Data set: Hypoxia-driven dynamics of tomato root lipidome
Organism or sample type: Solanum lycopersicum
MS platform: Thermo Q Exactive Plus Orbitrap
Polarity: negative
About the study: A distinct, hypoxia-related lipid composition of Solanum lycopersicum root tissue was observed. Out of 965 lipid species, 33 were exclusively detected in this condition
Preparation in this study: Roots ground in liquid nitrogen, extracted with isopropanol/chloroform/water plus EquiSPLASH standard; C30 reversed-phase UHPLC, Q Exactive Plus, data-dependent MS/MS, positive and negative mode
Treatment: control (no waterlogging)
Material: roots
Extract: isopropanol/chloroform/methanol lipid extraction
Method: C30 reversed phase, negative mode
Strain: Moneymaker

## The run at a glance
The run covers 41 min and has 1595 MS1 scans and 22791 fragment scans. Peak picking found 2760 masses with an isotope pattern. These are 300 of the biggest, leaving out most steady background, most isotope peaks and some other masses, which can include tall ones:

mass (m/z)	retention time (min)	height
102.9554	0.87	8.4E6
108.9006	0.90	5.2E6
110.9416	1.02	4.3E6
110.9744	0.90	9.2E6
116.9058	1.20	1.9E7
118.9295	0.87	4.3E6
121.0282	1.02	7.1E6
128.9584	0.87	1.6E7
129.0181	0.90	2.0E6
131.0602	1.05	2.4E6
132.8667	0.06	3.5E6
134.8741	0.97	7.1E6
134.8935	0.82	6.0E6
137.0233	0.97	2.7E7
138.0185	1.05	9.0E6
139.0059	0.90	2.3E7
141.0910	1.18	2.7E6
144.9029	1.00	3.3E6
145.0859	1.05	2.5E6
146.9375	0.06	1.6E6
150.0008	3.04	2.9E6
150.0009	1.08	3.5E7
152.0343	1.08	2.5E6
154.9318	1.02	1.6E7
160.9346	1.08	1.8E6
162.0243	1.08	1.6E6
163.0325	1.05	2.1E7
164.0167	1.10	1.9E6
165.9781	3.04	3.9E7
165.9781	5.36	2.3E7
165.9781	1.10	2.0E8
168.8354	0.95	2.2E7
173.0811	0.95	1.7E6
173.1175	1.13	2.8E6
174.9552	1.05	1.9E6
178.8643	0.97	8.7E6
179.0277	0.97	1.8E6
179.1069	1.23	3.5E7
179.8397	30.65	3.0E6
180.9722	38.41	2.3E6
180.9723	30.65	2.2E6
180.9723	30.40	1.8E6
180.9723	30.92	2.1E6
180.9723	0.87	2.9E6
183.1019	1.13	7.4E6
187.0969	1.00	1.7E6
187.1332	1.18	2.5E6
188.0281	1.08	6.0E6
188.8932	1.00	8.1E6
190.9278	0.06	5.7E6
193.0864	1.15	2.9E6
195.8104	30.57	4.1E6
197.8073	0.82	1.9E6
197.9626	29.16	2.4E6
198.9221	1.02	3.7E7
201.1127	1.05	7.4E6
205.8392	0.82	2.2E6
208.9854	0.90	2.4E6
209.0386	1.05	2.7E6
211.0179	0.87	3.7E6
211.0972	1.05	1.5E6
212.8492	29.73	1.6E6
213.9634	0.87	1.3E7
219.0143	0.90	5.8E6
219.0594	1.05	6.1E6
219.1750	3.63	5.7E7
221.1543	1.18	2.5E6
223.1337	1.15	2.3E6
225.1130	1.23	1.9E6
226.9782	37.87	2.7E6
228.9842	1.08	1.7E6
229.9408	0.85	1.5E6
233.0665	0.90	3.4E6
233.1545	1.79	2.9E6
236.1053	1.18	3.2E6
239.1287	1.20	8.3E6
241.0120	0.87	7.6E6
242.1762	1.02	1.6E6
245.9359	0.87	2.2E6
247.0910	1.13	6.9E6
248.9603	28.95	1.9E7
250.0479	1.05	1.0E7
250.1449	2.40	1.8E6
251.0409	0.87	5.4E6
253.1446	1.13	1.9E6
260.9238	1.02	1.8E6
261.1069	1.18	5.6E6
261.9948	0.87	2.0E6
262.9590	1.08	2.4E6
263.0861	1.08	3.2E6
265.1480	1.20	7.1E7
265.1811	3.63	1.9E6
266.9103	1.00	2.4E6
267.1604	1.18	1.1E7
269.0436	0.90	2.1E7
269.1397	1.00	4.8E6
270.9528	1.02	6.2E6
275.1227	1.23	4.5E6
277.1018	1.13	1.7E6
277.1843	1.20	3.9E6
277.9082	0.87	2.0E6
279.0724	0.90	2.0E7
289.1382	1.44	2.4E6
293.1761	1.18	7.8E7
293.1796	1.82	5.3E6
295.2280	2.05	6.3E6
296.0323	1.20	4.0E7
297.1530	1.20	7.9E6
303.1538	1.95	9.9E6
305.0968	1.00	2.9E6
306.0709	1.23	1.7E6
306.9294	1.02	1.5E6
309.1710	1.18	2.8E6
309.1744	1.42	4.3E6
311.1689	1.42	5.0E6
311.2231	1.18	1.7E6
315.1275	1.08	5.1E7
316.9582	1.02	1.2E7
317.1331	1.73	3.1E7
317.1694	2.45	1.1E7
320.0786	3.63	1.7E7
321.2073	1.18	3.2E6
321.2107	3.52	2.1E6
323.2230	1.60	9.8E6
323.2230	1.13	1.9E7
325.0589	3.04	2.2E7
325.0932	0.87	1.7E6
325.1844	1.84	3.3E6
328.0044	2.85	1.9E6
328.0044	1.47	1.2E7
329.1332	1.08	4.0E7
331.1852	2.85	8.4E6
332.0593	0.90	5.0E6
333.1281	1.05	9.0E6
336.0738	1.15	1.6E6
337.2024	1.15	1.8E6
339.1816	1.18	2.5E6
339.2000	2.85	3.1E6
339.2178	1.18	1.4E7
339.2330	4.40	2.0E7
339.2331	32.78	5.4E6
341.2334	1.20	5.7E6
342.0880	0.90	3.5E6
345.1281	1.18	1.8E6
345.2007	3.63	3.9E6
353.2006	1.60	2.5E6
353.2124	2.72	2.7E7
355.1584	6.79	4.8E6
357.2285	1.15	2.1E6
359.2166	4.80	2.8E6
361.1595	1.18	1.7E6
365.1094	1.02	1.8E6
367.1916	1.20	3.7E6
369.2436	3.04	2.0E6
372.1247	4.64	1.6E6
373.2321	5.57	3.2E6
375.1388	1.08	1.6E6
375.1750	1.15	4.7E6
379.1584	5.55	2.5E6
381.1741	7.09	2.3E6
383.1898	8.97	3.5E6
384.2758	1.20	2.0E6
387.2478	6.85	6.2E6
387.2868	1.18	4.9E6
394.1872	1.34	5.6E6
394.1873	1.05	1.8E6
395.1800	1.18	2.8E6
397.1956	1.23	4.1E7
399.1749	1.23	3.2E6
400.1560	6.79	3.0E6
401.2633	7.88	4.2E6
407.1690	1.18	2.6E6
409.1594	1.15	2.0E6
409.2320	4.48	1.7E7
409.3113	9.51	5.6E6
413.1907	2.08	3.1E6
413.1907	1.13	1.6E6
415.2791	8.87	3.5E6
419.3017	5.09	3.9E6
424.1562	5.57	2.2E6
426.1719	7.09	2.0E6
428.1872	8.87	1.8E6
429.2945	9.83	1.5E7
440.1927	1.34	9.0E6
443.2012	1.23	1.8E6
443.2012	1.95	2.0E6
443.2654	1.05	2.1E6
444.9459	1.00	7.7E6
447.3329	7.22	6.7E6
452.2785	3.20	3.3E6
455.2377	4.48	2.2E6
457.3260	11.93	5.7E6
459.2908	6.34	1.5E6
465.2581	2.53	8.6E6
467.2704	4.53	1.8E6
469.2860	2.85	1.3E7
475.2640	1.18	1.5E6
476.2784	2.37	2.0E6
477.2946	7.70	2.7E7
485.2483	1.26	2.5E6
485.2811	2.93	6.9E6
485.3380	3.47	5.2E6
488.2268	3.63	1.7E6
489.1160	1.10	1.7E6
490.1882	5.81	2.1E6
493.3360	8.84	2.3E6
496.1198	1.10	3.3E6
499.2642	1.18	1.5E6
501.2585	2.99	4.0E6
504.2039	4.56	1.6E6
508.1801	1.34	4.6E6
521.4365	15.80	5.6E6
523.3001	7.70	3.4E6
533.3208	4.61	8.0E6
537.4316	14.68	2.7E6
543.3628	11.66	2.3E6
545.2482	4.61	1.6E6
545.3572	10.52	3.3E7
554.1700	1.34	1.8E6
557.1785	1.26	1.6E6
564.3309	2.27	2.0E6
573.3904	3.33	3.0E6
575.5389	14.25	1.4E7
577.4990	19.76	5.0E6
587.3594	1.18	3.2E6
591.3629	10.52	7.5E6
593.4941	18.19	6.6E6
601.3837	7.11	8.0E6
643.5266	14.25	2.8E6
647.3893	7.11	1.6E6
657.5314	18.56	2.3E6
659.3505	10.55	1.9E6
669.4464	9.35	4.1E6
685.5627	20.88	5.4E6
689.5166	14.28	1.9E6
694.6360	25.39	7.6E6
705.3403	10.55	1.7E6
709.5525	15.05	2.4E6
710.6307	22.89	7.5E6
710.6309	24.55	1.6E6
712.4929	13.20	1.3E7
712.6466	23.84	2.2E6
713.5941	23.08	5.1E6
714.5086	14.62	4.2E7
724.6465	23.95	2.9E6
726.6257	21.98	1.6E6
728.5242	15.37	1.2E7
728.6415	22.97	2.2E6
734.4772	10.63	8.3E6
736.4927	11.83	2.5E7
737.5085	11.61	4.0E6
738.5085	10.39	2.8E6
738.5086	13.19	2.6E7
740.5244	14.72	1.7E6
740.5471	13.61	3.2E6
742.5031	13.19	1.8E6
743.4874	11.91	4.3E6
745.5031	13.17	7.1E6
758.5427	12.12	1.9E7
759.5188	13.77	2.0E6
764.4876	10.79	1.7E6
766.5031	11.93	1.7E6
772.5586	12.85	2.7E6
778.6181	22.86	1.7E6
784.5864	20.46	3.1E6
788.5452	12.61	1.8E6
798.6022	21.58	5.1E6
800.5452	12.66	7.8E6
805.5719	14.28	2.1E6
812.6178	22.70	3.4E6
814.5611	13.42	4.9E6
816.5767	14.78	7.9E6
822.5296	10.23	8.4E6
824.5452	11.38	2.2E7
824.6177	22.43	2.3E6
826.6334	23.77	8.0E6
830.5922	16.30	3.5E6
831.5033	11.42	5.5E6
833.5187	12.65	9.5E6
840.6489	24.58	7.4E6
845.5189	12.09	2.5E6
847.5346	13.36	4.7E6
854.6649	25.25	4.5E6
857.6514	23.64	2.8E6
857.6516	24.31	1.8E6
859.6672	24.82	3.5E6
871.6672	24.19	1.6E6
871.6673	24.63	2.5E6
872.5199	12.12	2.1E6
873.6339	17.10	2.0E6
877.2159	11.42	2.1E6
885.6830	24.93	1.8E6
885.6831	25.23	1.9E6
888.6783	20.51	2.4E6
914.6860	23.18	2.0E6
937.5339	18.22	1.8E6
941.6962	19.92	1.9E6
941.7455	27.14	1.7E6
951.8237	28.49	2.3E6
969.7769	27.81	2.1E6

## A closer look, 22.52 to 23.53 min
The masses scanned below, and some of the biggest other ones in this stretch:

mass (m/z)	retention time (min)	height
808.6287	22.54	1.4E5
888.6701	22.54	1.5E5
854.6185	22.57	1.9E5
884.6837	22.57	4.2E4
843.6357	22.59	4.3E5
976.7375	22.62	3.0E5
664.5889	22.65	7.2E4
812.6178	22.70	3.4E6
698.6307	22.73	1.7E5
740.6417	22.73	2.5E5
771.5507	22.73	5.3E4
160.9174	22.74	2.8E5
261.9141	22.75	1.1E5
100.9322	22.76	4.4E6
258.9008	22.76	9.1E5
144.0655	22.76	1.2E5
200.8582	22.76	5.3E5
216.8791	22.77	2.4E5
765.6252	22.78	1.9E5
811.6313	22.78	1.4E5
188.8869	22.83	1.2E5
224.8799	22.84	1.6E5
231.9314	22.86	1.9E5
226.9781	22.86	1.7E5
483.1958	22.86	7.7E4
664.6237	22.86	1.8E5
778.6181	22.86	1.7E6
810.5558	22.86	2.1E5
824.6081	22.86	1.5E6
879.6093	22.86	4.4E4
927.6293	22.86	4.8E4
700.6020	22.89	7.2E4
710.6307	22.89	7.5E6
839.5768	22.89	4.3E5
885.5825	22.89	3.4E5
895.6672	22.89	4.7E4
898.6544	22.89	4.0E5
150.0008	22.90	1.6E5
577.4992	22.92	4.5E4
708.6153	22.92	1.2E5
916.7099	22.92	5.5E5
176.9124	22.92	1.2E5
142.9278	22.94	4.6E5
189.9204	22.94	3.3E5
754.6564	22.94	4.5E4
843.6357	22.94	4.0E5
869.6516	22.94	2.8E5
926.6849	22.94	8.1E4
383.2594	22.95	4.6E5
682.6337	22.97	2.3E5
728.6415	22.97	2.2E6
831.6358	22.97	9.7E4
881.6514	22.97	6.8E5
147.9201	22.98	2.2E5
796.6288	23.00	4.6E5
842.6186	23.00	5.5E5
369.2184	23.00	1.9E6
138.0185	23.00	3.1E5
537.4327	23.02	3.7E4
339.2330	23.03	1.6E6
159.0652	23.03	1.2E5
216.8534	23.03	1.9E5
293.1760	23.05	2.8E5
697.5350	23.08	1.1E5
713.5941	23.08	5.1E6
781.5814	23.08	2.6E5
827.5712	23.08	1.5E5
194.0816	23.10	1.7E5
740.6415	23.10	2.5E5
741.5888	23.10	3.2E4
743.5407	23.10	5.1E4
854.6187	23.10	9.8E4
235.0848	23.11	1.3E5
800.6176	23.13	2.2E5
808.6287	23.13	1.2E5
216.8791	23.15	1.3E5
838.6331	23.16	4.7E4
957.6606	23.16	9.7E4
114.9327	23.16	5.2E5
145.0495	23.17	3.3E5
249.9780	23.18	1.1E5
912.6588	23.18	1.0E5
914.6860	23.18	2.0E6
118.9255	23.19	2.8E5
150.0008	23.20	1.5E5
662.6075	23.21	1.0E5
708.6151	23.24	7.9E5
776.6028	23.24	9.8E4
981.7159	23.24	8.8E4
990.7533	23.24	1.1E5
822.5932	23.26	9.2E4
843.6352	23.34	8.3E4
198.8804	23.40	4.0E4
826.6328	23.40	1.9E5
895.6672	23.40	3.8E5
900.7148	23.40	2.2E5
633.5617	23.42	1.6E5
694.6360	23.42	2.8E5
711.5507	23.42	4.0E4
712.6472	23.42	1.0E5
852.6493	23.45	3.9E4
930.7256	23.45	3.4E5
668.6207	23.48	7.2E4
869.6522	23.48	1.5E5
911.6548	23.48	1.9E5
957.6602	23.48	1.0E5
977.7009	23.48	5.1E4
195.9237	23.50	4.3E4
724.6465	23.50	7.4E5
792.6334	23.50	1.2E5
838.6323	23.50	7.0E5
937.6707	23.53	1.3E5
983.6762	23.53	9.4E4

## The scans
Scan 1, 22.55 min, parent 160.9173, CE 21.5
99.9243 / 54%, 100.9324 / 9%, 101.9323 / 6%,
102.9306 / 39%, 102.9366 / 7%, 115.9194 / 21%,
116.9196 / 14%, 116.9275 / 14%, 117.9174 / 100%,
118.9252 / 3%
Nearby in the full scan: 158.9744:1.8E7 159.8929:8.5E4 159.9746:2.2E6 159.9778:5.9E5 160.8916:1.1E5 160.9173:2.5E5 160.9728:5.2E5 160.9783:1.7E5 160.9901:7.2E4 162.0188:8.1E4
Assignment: Likely inorganic or metal-containing ion. The spectrum may be mixed.

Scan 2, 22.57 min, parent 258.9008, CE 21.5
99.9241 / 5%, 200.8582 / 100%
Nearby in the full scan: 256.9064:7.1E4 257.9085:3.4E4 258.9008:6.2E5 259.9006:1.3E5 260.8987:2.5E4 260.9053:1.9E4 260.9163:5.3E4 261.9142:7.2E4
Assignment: Likely inorganic or metal-containing ion. This scan alone may not settle the call.

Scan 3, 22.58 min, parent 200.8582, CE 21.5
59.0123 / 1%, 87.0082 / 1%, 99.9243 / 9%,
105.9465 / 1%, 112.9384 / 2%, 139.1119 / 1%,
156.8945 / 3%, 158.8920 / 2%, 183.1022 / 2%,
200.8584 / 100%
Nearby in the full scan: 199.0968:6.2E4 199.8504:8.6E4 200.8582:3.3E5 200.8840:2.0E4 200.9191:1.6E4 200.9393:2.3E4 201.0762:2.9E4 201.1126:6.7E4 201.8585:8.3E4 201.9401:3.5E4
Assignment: Likely inorganic or metal-containing ion.

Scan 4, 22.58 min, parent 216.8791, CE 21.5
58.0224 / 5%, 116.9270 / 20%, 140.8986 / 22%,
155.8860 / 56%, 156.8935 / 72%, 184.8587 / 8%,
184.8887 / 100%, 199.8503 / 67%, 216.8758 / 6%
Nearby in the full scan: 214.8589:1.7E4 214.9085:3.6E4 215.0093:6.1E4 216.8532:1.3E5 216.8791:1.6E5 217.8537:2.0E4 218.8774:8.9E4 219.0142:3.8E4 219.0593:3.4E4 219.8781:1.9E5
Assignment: Likely inorganic or metal-containing ion.

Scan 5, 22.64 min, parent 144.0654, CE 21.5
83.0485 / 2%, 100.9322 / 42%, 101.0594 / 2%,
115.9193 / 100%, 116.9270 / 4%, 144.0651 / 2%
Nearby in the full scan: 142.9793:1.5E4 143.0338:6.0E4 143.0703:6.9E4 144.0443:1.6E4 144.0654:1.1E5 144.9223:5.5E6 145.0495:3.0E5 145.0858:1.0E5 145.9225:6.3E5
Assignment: Likely inorganic or metal-containing ion.

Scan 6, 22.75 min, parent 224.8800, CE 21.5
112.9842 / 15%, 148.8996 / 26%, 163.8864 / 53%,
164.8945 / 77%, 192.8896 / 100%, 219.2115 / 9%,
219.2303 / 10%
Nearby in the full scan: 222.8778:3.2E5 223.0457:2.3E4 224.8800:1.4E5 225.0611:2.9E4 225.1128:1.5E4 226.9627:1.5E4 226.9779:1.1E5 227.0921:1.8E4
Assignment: Likely inorganic or metal-containing ion.

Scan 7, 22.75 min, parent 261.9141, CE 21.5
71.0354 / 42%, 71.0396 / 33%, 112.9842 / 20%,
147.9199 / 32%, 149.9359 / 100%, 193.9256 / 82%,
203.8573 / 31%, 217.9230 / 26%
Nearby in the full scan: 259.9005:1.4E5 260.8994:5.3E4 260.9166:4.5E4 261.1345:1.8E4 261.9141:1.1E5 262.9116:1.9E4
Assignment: Likely inorganic or metal-containing ion.

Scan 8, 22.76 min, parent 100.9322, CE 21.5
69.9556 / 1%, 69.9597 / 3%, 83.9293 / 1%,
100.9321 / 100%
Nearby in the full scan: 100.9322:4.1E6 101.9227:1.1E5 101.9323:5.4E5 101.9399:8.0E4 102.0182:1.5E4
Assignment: Likely inorganic or metal-containing ion. This scan alone may not settle the call.

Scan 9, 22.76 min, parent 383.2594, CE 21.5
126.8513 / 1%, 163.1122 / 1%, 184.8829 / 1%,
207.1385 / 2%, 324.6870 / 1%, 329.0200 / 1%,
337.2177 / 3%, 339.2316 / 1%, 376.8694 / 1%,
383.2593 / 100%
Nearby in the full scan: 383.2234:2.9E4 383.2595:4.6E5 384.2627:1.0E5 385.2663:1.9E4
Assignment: Ion C25H35O3-, likely [M-H]- of C25H36O3; structure open.
Peak assignments: 383.2593: C25H35O3- (precursor); 337.2177: C23H29O2- (loss of C2H6O); 207.1385: C13H19O2- (loss of C12H16O); 163.1122: C11H15O-

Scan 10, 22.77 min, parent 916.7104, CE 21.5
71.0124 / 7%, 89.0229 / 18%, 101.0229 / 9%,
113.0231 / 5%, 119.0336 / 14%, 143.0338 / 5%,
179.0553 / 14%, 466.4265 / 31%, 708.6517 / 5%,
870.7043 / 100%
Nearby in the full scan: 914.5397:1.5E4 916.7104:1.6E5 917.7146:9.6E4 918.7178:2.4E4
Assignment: Ion formula C51H98NO12-; adduct and structure open.
Peak assignments: 870.7043: C50H96NO10- (loss of CH2O2); 708.6517: C44H86NO5-; 466.4265: C29H56NO3-; 179.0553: C6H11O6-

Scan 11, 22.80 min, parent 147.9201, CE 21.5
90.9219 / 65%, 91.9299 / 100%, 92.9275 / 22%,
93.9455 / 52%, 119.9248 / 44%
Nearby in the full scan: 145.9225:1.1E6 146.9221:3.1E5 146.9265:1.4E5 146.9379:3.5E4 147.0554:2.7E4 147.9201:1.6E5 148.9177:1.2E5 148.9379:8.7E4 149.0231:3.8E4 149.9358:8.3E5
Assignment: Likely inorganic or metal-containing ion.

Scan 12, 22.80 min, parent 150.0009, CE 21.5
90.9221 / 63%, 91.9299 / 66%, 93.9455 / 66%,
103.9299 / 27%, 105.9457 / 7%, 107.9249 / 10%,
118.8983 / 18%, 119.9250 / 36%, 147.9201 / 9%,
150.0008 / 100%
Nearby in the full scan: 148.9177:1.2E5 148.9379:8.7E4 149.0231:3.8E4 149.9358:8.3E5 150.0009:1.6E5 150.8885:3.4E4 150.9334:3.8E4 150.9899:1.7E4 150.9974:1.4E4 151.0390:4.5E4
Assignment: Likely inorganic or metal-containing ion. The spectrum may be mixed.

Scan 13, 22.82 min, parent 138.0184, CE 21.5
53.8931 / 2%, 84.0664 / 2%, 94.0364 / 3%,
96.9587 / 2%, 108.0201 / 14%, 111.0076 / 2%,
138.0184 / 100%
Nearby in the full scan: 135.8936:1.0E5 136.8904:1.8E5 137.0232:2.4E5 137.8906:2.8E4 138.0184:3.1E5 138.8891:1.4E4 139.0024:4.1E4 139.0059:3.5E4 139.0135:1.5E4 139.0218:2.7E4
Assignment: Likely inorganic or metal-containing ion. This scan alone may not settle the call.

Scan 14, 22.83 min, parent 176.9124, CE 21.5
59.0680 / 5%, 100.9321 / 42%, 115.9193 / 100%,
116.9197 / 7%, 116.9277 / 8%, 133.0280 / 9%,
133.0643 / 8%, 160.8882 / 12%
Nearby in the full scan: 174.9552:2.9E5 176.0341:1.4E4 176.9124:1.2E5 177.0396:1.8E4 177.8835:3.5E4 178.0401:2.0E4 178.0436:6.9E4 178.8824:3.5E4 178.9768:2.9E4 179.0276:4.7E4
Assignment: Likely inorganic or metal-containing ion.

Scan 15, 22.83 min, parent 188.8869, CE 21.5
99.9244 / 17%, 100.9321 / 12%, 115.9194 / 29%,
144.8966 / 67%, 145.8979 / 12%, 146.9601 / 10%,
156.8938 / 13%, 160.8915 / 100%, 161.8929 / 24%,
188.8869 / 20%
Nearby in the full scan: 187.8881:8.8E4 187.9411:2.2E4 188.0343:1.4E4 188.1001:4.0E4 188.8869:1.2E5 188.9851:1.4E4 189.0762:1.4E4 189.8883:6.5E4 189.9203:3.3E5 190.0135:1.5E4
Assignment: Likely inorganic or metal-containing ion.

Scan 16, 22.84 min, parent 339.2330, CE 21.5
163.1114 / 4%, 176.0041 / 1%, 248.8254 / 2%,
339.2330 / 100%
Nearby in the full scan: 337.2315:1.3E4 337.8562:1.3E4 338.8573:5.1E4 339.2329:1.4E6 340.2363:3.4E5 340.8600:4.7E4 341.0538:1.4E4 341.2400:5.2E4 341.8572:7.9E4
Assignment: Best ion formula, uncertain: C23H31O2-.

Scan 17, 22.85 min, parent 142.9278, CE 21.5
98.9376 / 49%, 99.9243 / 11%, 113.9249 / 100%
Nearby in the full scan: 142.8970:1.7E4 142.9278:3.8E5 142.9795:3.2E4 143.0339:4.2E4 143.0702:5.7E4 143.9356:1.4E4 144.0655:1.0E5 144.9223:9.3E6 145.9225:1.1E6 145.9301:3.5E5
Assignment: Likely inorganic or metal-containing ion.

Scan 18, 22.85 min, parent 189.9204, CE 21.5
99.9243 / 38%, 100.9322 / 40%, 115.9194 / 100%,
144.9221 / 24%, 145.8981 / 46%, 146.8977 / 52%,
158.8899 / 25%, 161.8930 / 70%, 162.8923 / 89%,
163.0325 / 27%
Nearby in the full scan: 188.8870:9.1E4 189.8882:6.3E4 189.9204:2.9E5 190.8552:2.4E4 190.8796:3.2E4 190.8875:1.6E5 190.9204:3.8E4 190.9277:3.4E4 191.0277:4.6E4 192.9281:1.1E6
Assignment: Likely inorganic or metal-containing ion.

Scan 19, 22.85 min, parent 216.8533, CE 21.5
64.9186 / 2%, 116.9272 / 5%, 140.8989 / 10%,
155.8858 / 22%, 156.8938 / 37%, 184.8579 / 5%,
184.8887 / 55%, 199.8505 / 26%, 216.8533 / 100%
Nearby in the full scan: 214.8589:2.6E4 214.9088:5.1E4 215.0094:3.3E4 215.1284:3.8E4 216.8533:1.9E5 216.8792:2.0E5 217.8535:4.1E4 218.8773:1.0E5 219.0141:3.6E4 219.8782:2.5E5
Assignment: Likely inorganic or metal-containing ion. The spectrum may be mixed.

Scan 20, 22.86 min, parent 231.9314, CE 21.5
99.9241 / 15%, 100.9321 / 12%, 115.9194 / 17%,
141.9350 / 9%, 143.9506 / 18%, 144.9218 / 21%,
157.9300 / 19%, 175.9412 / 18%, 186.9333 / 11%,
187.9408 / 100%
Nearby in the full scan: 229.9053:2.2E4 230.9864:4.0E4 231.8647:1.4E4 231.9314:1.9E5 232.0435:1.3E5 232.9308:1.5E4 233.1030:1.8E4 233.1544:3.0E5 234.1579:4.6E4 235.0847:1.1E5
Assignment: Likely inorganic or metal-containing ion.

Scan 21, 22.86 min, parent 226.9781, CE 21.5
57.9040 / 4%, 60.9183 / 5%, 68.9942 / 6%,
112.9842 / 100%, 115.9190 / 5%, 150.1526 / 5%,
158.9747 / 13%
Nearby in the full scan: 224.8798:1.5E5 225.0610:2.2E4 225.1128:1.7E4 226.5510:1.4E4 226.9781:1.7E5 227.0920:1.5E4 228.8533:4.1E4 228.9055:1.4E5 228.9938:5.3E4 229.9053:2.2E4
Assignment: Likely inorganic or metal-containing ion. This scan alone may not settle the call.

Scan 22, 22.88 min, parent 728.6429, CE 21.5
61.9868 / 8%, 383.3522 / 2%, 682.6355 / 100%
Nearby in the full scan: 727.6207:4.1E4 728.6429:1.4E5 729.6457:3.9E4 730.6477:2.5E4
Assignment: Ion formula C43H86NO7-; adduct and structure open.
Peak assignments: 682.6355: C42H84NO5- (loss of CH2O2)

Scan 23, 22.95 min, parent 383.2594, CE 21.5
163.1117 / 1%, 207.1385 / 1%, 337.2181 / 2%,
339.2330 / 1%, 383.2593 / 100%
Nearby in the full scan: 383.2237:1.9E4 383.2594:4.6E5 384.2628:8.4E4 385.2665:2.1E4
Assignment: Ion C25H35O3-, likely [M-H]- of C25H36O3; structure open.
Peak assignments: 383.2593: C25H35O3- (precursor); 339.2330: C23H31O2- (loss of C2H4O); 337.2181: C23H29O2- (loss of C2H6O); 207.1385: C13H19O2- (loss of C12H16O)

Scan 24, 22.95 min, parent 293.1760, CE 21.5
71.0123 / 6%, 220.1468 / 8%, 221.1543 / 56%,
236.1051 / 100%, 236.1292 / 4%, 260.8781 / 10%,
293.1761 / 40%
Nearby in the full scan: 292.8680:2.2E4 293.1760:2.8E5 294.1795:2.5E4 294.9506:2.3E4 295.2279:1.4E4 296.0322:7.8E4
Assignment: Ion C17H25O4-, likely [M-H]- of C17H26O4; structure open.
Ranked candidates for C17H26O4 [M-H]-: CC(C)(C)C1=CC(O)(CCC(=O)O)C=C(C(C)(C)C)C1=O: 0.37; CCOC(=O)C1=CC(O)(C(C)(C)C)C(=O)C(C(C)(C)C)=C1: 0.04; (3,5-ditert-butyl-4-hydroxyphenyl) 3-hydroxypropanoate, CC(C)(C)c1cc(OC(=O)CCO)cc(C(C)(C)C)c1O: 0.04; something else: 0.55
Peak assignments: 293.1761: C17H25O4- (precursor); 236.1051: C13H16O4-•; 221.1543: C14H21O2- (loss of C3H4O2)

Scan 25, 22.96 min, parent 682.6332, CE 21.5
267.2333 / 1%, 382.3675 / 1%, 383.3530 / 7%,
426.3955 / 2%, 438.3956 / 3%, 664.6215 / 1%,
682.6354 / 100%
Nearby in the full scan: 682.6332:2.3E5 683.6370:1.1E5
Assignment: Elutes with scan 22, and the two masses fit one molecule, C42H85NO5, as [M+HCOO]- there and [M-H]- here. Tentatively the lipid Cer 42:0;O4 (C42H85NO5, [M-H]-).
Peak assignments: 682.6354: C42H84NO5- (precursor); 438.3956: C27H52NO3-; 426.3955: C26H52NO3-; 383.3530: C24H47O3-; 267.2333: C17H31O2-

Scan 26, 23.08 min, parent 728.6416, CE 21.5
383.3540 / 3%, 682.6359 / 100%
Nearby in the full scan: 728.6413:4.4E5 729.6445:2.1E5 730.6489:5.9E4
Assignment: Appears at about the same time as scan 25, and together they fit one molecule, C42H85NO5, as [M-H]- there and [M+HCOO]- here. The ion is then C43H86NO7-.
Peak assignments: 682.6359: C42H84NO5- (loss of CH2O2)

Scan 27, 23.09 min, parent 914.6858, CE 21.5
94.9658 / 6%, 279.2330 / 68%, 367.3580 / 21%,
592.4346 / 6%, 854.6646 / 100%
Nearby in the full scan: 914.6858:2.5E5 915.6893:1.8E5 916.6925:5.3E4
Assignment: Lipid: PC 18:2_24:0 (C50H96NO8P, [M+HCOO]-).
Peak assignments: 854.6646: C49H93NO8P- (loss of C2H4O2); 592.4346: C31H63NO7P-; 367.3580: C24H47O2-; 279.2330: C18H31O2-

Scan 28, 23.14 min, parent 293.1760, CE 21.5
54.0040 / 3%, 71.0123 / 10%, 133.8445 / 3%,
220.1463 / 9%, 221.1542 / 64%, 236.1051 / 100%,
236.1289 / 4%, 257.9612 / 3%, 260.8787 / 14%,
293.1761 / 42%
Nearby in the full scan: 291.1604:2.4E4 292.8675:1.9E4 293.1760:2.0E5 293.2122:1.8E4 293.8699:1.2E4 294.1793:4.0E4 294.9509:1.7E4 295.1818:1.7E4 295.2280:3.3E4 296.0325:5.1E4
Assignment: Ion C17H25O4-, likely [M-H]- of C17H26O4; structure open.
Ranked candidates for C17H26O4 [M-H]-: CC(C)(C)C1=CC(O)(CCC(=O)O)C=C(C(C)(C)C)C1=O: 0.37; CCOC(=O)C1=CC(O)(C(C)(C)C)C(=O)C(C(C)(C)C)=C1: 0.04; (3,5-ditert-butyl-4-hydroxyphenyl) 3-hydroxypropanoate, CC(C)(C)c1cc(OC(=O)CCO)cc(C(C)(C)C)c1O: 0.04; something else: 0.55
Peak assignments: 293.1761: C17H25O4- (precursor); 236.1051: C13H16O4-•; 221.1542: C14H21O2- (loss of C3H4O2)

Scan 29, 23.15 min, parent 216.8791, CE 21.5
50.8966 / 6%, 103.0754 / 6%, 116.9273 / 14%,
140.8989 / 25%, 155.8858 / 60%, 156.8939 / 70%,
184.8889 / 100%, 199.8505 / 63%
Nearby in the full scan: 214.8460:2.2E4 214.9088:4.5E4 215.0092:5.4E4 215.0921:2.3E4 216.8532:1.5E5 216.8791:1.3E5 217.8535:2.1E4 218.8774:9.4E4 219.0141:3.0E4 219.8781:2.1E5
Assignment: Likely inorganic or metal-containing ion. The spectrum may be mixed.

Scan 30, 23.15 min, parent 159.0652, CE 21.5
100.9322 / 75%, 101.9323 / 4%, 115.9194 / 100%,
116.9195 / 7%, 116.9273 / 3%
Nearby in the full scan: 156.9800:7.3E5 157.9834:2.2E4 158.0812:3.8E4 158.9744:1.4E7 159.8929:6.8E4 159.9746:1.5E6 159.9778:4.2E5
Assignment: Likely inorganic or metal-containing ion. The spectrum may be mixed.

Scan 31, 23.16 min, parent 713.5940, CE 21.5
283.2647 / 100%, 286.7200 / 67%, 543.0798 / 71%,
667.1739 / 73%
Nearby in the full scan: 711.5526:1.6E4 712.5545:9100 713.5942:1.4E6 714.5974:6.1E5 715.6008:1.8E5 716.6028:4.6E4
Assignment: Best ion formula, uncertain: C42H81O8-. Much of the strong signal is not assigned to this ion.

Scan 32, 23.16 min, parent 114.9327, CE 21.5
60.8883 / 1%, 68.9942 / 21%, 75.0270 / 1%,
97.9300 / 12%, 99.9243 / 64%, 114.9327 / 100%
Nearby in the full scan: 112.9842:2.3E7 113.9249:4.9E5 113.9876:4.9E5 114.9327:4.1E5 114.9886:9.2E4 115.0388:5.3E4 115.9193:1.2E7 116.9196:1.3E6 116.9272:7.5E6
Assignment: Likely inorganic or metal-containing ion. This scan alone may not settle the call.

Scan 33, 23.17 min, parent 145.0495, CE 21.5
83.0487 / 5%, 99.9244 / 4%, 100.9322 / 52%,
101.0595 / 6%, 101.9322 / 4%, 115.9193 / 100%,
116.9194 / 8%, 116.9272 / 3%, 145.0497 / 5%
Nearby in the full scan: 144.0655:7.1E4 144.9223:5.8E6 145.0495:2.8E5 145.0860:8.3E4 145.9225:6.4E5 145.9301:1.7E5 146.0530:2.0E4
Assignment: Likely inorganic or metal-containing ion. The spectrum may be mixed.

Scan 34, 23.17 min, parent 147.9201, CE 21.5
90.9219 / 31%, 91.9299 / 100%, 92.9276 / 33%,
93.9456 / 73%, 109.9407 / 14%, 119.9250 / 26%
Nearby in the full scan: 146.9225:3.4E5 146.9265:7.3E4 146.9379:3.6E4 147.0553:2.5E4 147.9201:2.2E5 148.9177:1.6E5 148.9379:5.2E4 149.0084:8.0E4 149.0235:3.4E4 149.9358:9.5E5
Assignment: Likely inorganic or metal-containing ion.

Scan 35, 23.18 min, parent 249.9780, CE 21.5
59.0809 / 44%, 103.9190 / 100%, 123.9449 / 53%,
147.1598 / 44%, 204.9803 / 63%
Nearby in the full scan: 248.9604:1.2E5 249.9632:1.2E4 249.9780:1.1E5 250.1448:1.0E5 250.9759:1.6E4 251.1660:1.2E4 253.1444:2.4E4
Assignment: Likely inorganic or metal-containing ion. The spectrum may be mixed.

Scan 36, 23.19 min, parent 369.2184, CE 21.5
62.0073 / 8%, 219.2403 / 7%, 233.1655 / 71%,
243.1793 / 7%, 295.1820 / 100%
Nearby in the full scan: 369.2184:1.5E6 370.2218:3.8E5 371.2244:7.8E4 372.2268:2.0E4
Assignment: Best ion formula, uncertain: C22H29N2O3-. This scan alone may not settle the call.
Peak assignments: 295.1820: C19H23N2O- (loss of C3H6O2); 233.1655: C14H21N2O- (loss of C8H8O2)

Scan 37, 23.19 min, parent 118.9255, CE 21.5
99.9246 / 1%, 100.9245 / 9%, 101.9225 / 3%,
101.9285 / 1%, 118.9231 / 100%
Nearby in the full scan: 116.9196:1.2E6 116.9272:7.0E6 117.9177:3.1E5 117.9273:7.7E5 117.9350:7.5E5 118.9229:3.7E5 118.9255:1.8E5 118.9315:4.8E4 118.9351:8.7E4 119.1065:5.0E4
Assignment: Likely inorganic or metal-containing ion. The spectrum may be mixed.

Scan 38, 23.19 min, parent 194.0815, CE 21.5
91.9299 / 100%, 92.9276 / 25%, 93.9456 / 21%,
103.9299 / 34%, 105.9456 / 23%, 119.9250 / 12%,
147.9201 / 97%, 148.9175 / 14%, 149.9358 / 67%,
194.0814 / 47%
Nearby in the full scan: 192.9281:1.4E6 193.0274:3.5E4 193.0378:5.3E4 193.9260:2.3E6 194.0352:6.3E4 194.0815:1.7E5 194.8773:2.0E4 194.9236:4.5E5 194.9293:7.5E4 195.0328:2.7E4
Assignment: Likely inorganic or metal-containing ion. The spectrum may be mixed.

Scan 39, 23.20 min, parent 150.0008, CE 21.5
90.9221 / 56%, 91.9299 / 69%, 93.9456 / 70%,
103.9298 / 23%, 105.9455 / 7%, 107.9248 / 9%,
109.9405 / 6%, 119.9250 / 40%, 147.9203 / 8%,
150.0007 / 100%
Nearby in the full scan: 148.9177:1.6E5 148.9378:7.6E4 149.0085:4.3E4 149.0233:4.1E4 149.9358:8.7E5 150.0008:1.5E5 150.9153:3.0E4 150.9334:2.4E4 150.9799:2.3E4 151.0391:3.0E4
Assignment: Likely inorganic or metal-containing ion. The spectrum may be mixed.

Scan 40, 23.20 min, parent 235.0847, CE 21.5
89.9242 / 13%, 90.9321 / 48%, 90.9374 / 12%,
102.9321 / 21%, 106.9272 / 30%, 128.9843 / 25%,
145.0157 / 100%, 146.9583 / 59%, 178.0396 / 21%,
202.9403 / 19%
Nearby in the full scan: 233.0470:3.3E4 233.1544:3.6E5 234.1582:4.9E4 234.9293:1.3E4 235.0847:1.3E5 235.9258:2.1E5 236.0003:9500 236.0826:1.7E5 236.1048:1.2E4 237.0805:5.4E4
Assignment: Likely inorganic or metal-containing ion. This scan alone may not settle the call.

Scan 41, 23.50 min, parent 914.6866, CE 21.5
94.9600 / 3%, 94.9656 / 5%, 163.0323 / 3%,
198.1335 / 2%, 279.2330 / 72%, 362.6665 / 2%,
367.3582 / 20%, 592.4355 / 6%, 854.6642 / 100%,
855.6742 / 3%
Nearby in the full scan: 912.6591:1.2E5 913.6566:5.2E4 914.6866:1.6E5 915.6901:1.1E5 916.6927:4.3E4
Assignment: Fragments are those of a phosphatidylcholine. Mass fits PC 18:2_24:0, C50H96NO8P, as [M+HCOO]-. Double-bond positions are not determined.
Peak assignments: 854.6642: C49H93NO8P- (loss of C2H4O2); 592.4355: C31H63NO7P-; 367.3582: C24H47O2-; 279.2330: C18H31O2-

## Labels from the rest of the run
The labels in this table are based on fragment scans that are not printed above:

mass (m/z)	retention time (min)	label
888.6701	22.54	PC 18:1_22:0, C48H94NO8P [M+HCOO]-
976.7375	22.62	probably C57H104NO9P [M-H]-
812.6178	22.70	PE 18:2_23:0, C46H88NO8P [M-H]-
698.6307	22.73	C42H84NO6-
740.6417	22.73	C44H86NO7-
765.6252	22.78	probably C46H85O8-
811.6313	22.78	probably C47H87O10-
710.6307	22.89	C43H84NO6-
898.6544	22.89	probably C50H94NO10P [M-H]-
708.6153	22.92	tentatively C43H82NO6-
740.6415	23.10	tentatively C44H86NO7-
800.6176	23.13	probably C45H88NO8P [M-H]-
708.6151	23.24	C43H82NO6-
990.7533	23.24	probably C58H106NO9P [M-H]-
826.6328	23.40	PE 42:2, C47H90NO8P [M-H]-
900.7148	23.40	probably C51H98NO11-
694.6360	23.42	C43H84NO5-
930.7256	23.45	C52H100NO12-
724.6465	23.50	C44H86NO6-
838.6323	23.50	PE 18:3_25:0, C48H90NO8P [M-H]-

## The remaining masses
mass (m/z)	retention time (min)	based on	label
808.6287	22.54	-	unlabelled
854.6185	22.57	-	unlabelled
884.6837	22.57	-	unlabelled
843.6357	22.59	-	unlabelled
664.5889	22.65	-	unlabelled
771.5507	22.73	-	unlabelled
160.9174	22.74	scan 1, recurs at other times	probably an inorganic or metal-containing ion (perhaps background, or a peak's tail)
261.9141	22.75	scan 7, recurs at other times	probably an inorganic or metal-containing ion (perhaps background, or a peak's tail)
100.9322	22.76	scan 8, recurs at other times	probably an inorganic or metal-containing ion (perhaps background, or a peak's tail)
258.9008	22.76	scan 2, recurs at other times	probably an inorganic or metal-containing ion (perhaps background, or a peak's tail)
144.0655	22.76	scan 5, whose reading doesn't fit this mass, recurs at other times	unlabelled (perhaps background, or a peak's tail)
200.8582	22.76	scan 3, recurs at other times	probably an inorganic or metal-containing ion (perhaps background, or a peak's tail)
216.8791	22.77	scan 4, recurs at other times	probably an inorganic or metal-containing ion (perhaps background, or a peak's tail)
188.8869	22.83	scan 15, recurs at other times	probably an inorganic or metal-containing ion (perhaps background, or a peak's tail)
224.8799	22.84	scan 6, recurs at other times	probably an inorganic or metal-containing ion (perhaps background, or a peak's tail)
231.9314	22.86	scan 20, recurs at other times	probably an inorganic or metal-containing ion (perhaps background, or a peak's tail)
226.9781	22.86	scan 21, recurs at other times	probably an inorganic or metal-containing ion (perhaps background, or a peak's tail)
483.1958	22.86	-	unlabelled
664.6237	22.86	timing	probably [M-H]- of the molecule that gives 710.6307 (C42H83NO4)
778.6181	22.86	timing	probably [M+HCOO+HCOONa]- of the molecule that gives 710.6307 (C42H83NO4)
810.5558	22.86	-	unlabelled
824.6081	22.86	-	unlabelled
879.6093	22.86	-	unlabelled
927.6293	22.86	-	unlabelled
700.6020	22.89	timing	probably [M+Cl]- of the molecule that gives 710.6307 (C42H83NO4)
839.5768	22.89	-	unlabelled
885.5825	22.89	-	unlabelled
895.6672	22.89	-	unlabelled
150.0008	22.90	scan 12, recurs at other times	probably an inorganic or metal-containing ion (perhaps background, or a peak's tail)
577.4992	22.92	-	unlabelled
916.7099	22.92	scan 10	C51H98NO12-
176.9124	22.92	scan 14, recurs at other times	probably an inorganic or metal-containing ion (perhaps background, or a peak's tail)
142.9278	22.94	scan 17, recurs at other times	probably an inorganic or metal-containing ion (perhaps background, or a peak's tail)
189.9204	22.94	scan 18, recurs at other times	probably an inorganic or metal-containing ion (perhaps background, or a peak's tail)
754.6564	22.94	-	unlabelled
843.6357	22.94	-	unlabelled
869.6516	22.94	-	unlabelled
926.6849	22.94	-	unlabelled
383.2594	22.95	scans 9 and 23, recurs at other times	probably C25H36O3 [M-H]- (perhaps background, or a peak's tail)
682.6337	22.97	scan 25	tentatively Cer 42:0;O4, C42H85NO5 [M-H]-
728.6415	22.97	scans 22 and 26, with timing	probably [M+HCOO]- of the molecule that gives 682.6337 (tentatively Cer 42:0;O4)
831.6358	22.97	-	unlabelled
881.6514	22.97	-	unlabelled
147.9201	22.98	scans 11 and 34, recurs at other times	probably an inorganic or metal-containing ion (perhaps background, or a peak's tail)
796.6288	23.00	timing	probably [M+CF3COO]- of the molecule that gives 682.6337 (tentatively Cer 42:0;O4)
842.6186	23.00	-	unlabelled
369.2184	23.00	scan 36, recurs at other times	tentatively C22H29N2O3- (perhaps background, or a peak's tail)
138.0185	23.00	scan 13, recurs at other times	probably an inorganic or metal-containing ion (perhaps background, or a peak's tail)
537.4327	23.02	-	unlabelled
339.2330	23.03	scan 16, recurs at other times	tentatively C23H31O2- (perhaps background, or a peak's tail)
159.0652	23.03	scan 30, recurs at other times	probably an inorganic or metal-containing ion (perhaps background, or a peak's tail)
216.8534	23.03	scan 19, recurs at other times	probably an inorganic or metal-containing ion (perhaps background, or a peak's tail)
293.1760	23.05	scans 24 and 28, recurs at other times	probably C17H26O4 [M-H]- (perhaps background, or a peak's tail)
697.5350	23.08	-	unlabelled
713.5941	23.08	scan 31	tentatively C42H81O8- (the spectrum may be mixed)
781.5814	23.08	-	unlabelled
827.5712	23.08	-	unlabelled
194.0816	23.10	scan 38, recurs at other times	probably an inorganic or metal-containing ion (perhaps background, or a peak's tail)
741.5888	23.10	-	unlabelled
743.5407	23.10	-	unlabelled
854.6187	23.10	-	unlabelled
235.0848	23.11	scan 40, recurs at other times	probably an inorganic or metal-containing ion (perhaps background, or a peak's tail)
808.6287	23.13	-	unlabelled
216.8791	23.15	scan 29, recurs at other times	probably an inorganic or metal-containing ion (perhaps background, or a peak's tail)
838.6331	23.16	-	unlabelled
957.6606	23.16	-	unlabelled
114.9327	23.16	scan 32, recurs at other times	probably an inorganic or metal-containing ion (perhaps background, or a peak's tail)
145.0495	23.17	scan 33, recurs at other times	probably an inorganic or metal-containing ion (perhaps background, or a peak's tail)
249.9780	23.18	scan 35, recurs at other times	probably an inorganic or metal-containing ion (perhaps background, or a peak's tail)
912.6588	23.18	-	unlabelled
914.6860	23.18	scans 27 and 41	PC 18:2_24:0, C50H96NO8P [M+HCOO]-
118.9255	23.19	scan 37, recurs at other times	probably an inorganic or metal-containing ion (perhaps background, or a peak's tail)
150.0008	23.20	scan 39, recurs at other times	probably an inorganic or metal-containing ion (perhaps background, or a peak's tail)
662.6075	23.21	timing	probably [M-H]- of the molecule that gives 708.6151 (C42H81NO4)
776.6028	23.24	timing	probably [M+HCOO+HCOONa]- of the molecule that gives 708.6151 (C42H81NO4)
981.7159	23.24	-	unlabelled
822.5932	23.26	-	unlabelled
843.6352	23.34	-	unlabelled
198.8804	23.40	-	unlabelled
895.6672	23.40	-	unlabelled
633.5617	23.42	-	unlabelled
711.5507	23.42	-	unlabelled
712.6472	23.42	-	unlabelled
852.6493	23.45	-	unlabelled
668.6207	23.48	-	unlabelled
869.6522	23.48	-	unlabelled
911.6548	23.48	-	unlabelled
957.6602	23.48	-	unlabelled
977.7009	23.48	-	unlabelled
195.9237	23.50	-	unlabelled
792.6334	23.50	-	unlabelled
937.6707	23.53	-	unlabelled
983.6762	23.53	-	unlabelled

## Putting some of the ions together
- At 22.89 min, 4 masses probably come from one molecule, C42H83NO4: 710.6307 [M+HCOO]-, 664.6237 [M-H]-, 700.6020 [M+Cl]- and 778.6181 [M+HCOO+HCOONa]-.
- At 22.97 min, 3 masses probably come from one molecule, tentatively Cer 42:0;O4 (C42H85NO5): 682.6337 [M-H]-, 728.6415 [M+HCOO]- and 796.6288 [M+CF3COO]-.
- At 23.24 min, 3 masses probably come from one molecule, C42H81NO4: 708.6151 [M+HCOO]-, 662.6075 [M-H]- and 776.6028 [M+HCOO+HCOONa]-.